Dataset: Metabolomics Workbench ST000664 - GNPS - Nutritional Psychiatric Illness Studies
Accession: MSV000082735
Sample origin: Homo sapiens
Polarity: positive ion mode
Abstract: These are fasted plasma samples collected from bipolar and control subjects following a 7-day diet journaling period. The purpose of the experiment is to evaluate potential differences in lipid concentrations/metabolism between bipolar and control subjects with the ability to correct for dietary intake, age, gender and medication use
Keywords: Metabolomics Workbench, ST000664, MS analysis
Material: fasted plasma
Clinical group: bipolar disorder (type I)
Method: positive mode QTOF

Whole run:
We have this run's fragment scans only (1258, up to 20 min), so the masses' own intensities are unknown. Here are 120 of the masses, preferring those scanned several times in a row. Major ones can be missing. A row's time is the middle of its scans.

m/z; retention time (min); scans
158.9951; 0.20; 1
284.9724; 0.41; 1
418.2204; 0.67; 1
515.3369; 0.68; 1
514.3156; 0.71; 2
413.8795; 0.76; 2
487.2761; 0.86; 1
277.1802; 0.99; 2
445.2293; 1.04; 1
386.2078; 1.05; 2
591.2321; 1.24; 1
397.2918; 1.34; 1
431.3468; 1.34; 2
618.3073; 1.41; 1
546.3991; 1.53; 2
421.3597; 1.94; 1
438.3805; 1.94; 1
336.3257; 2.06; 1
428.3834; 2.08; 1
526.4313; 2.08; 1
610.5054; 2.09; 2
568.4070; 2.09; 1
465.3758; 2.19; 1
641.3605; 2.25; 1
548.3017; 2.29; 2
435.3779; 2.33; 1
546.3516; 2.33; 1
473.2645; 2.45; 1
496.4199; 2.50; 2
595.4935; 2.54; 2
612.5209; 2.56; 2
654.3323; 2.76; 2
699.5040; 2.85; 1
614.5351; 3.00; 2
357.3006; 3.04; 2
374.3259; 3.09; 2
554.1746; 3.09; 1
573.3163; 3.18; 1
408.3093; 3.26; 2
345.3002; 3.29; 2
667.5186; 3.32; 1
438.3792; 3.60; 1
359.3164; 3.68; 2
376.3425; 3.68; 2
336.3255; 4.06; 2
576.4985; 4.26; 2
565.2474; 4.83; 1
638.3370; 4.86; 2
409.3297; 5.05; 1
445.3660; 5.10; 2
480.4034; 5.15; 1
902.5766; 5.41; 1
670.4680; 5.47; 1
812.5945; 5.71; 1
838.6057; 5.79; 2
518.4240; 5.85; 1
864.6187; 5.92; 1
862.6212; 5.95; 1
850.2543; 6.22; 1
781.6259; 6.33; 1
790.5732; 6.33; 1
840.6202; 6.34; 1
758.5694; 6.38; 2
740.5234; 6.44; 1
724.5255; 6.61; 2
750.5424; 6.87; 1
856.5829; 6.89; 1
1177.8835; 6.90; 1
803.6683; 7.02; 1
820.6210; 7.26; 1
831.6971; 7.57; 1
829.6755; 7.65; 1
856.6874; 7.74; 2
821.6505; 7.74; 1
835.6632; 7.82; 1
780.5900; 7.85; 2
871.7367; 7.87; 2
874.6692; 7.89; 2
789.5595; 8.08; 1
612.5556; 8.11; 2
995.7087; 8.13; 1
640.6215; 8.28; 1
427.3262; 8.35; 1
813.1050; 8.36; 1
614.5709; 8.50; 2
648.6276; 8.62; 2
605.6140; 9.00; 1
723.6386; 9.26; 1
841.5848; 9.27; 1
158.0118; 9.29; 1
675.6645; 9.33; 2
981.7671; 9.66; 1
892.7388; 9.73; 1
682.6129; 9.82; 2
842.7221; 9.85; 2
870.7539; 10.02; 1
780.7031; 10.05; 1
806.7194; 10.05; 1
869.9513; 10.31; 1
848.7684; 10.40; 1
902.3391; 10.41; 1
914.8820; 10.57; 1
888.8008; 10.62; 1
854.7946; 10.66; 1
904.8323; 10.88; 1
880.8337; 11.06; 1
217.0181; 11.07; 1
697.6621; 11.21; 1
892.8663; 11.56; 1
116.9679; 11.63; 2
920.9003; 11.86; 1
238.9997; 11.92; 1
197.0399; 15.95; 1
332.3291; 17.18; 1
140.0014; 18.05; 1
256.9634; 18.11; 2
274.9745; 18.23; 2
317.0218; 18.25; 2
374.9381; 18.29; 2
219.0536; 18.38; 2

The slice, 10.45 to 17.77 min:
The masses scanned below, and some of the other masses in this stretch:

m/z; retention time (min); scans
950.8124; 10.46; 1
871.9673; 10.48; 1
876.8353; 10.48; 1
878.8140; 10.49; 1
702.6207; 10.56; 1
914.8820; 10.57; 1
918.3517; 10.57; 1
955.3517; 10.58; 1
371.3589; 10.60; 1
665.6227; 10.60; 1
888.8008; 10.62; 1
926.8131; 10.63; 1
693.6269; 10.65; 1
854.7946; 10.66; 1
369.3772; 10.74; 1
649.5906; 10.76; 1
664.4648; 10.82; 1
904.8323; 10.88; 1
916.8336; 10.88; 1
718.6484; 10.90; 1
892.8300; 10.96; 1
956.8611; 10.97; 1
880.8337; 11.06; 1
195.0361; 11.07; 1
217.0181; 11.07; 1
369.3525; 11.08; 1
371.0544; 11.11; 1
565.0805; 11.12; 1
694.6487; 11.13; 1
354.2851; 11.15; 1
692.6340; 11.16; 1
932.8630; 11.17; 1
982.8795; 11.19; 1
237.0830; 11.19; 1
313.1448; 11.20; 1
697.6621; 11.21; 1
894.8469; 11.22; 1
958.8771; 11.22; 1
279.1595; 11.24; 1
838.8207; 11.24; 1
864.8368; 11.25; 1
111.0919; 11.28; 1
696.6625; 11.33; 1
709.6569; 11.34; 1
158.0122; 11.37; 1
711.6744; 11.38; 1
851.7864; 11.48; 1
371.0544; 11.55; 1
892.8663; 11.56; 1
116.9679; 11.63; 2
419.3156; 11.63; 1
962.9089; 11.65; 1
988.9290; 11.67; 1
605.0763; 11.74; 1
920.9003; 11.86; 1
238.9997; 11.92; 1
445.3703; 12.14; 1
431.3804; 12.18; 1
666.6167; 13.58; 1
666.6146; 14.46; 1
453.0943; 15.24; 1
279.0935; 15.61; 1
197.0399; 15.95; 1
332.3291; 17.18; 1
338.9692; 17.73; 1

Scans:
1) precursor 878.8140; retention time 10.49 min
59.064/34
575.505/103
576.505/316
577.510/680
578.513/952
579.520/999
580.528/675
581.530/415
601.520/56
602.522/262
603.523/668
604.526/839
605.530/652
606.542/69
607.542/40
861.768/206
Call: Ion formula probably C55H108NO6+. The call may need more than this one scan.

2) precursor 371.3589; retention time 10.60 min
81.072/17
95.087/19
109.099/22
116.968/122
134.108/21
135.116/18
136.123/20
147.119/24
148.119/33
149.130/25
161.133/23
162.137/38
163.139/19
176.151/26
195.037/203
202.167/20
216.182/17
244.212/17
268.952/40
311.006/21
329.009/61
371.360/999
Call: Low-mass fragments fit 161.133 C12H17+.

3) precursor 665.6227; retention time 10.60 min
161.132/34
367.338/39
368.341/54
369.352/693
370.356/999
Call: The ion is C46H81O2+.

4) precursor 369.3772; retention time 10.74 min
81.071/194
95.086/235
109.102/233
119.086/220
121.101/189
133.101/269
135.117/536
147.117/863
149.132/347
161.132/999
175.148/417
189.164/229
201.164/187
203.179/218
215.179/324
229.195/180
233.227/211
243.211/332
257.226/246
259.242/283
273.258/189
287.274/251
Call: Low-mass fragments fit 161.132 C12H17+, 149.132 C11H17+, 147.117 C11H15+, 135.117 C10H15+, 133.101 C10H13+, 121.101 C9H13+, 119.086 C9H11+, 109.102 C8H13+, 95.086 C7H11+.

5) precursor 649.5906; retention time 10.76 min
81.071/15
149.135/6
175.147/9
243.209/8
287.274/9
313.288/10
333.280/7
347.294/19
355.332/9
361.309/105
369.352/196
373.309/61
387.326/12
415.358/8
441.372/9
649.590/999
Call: A weak lead: CE 18:2, C45H76O2, [M+H]+.
Peaks:
  m/z 649.590 precursor
  m/z 441.372 C30H49O2+
  m/z 387.326 C26H43O2+
  m/z 373.309 C25H41O2+
  m/z 369.352 C27H45+
  m/z 361.309 C24H41O2+
  m/z 347.294 C23H39O2+
  m/z 313.288 C23H37+
  m/z 287.274 C21H35+
  m/z 81.071 C6H9+

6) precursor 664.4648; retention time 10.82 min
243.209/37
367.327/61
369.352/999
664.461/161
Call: Tentatively CC(C)CCCC(C)C1CCC2C3CC=C4CC(OC(=O)CCCCCCCCCCCBr)CCC4(C)C3CCC12C or a related isomer (C39H67BrO2, [M+NH4]+).
Peaks:
  m/z 664.461 precursor
  m/z 369.352 C27H45+

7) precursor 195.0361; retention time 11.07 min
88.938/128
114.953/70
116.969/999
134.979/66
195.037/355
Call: Reads as inorganic or metal-containing ion.

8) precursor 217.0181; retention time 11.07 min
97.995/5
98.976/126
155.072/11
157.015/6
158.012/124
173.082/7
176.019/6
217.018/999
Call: Probably not a sample metabolite as such: iron adduct ion, FeC10H11NO+.

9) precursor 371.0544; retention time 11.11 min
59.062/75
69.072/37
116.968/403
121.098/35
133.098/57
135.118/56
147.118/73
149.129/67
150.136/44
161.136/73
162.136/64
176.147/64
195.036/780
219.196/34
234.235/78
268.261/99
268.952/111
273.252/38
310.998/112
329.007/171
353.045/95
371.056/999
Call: Reads as metal adduct ion. This scan alone may not settle the call.

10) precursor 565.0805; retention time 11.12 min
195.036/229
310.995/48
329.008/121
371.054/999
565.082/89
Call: Formula candidates: C27H22N2O8PS+, score 0.09.

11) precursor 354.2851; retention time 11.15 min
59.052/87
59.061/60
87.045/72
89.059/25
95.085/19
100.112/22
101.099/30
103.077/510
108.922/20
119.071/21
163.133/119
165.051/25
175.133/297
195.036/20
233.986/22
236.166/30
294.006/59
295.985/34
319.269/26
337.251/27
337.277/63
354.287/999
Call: Low-mass fragments fit 163.133 C8H19O3+, 87.045 C4H7O2+, 59.061 C2H7N2+.

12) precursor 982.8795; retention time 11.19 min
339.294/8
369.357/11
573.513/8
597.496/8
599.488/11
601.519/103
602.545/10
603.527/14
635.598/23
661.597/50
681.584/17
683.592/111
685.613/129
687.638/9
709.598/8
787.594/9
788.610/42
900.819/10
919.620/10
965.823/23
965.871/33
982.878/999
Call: C63H116NO6+; most likely C63H112O6 as [M+NH4]+. No structure assigned.

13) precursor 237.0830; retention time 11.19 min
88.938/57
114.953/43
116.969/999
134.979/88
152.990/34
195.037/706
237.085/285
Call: Reads as inorganic or metal-containing ion.

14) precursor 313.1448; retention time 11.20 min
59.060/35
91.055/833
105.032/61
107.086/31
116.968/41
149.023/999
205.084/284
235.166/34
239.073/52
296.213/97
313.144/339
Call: Low-mass fragments fit 91.055 C7H7+. Commonly read as 91.055 (benzyl or tropylium), though other structures fit. Formula candidates: C10H26N4O3PS+, score 0.23.

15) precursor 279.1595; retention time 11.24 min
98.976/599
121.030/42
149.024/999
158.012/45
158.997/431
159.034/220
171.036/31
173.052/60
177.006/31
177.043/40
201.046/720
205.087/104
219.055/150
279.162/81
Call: Probably not a sample metabolite as such: calcium adduct ion, CaC10H27N2O4+.

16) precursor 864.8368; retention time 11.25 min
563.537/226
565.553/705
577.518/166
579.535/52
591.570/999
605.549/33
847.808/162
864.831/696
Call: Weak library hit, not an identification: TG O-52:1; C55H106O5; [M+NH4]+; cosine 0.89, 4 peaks.

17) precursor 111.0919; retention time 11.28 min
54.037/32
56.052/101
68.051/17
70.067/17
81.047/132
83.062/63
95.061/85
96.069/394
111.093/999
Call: Ion formula probably C6H11N2+. The call may need more than this one scan.
Peaks:
  m/z 111.093 precursor
  m/z 95.061 C5H7N2+

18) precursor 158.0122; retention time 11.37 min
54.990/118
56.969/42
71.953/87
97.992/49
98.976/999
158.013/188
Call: Reads as inorganic or metal-containing ion.

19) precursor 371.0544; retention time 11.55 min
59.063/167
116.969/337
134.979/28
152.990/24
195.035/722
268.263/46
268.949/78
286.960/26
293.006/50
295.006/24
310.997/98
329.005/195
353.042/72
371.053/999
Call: Reads as metal adduct ion.

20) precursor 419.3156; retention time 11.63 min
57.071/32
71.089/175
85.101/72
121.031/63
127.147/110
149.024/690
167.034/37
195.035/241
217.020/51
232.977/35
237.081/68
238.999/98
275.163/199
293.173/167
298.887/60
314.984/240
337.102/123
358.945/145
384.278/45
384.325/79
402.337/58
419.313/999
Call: Likely Diisononyl phthalate, CC(C)CCCCCCOC(=O)c1ccccc1C(=O)OCCCCCCC(C)C or a close isomer (C26H42O4, [M+H]+).

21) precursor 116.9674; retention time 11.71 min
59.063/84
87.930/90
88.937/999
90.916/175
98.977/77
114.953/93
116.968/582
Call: Reads as inorganic or metal-containing ion.

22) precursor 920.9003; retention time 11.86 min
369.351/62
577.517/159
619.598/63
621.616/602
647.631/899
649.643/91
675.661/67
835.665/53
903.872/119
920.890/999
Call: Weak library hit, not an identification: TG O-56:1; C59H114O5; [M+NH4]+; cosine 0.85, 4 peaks.

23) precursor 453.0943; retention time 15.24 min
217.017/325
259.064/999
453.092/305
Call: Formula candidates: C19H21N2O9S+, score 0.10.

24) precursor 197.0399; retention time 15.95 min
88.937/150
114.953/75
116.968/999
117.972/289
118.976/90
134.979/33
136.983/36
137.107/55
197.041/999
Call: Reads as inorganic or metal-containing ion.

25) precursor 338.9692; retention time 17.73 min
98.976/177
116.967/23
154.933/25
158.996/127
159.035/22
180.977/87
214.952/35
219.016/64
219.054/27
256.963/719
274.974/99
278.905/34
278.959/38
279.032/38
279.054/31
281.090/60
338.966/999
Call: Reads as inorganic or metal-containing ion.

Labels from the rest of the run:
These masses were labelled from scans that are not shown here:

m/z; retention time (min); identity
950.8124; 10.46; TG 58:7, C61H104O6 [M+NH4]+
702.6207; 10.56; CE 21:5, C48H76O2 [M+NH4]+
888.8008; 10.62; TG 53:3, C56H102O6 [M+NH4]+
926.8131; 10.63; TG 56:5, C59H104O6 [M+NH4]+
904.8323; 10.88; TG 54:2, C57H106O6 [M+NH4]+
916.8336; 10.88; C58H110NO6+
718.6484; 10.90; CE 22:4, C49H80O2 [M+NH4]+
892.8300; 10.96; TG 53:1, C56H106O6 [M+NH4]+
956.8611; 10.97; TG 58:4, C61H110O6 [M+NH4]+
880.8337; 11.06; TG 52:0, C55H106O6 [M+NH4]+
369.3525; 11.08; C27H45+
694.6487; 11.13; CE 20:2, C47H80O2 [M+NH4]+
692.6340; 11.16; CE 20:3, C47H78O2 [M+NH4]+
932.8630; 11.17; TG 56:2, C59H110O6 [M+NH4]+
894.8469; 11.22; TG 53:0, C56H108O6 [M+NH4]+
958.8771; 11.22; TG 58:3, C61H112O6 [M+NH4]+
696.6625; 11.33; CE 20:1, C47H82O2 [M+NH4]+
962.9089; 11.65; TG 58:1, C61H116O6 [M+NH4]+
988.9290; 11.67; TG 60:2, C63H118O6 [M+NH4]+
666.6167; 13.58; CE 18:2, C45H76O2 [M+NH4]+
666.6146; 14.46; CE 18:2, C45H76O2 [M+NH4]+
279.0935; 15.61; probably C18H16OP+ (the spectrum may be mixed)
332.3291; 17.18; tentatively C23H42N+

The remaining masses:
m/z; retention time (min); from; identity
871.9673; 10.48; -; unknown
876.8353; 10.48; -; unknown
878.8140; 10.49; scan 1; tentatively C55H108NO6+
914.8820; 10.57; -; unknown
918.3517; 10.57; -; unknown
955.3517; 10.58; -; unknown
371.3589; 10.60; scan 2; unknown
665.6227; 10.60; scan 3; probably C46H81O2+
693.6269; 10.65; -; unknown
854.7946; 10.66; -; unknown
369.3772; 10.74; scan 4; unknown
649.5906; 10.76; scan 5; tentatively CE 18:2, C45H76O2 [M+H]+
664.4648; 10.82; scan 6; tentatively CC(C)CCCC(C)C1CCC2C3CC=C4CC(OC(=O)CCCCCCCCCCCBr)CCC4(C)C3CCC12C or an isomer, C39H67BrO2 [M+NH4]+
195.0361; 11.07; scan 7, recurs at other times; probably an inorganic or metal-containing ion (perhaps background, or a peak's tail)
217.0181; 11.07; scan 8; probably an iron adduct ion
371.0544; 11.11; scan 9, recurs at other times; probably a metal adduct ion (perhaps background, or a peak's tail)
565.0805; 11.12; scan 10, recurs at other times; unknown (perhaps background, or a peak's tail)
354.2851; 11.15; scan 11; unknown
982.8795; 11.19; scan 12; probably C63H112O6 [M+NH4]+
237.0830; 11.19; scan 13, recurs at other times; probably an inorganic or metal-containing ion (perhaps background, or a peak's tail)
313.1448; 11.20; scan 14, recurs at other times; unknown (perhaps background, or a peak's tail)
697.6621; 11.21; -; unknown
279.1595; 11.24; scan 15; probably a calcium adduct ion
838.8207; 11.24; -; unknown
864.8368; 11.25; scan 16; unknown
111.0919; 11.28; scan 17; tentatively C6H11N2+
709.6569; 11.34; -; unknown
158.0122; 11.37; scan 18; probably an inorganic or metal-containing ion
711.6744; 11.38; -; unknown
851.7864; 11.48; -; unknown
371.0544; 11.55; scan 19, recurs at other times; probably a metal adduct ion (perhaps background, or a peak's tail)
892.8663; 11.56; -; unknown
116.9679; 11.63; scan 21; probably an inorganic or metal-containing ion
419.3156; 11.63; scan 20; likely Diisononyl phthalate or an isomer, C26H42O4 [M+H]+, usually a lab contaminant
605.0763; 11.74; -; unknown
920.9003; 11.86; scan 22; unknown
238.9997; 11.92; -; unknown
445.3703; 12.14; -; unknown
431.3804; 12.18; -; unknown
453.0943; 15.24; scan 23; unknown
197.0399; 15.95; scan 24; probably an inorganic or metal-containing ion
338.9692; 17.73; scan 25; probably an inorganic or metal-containing ion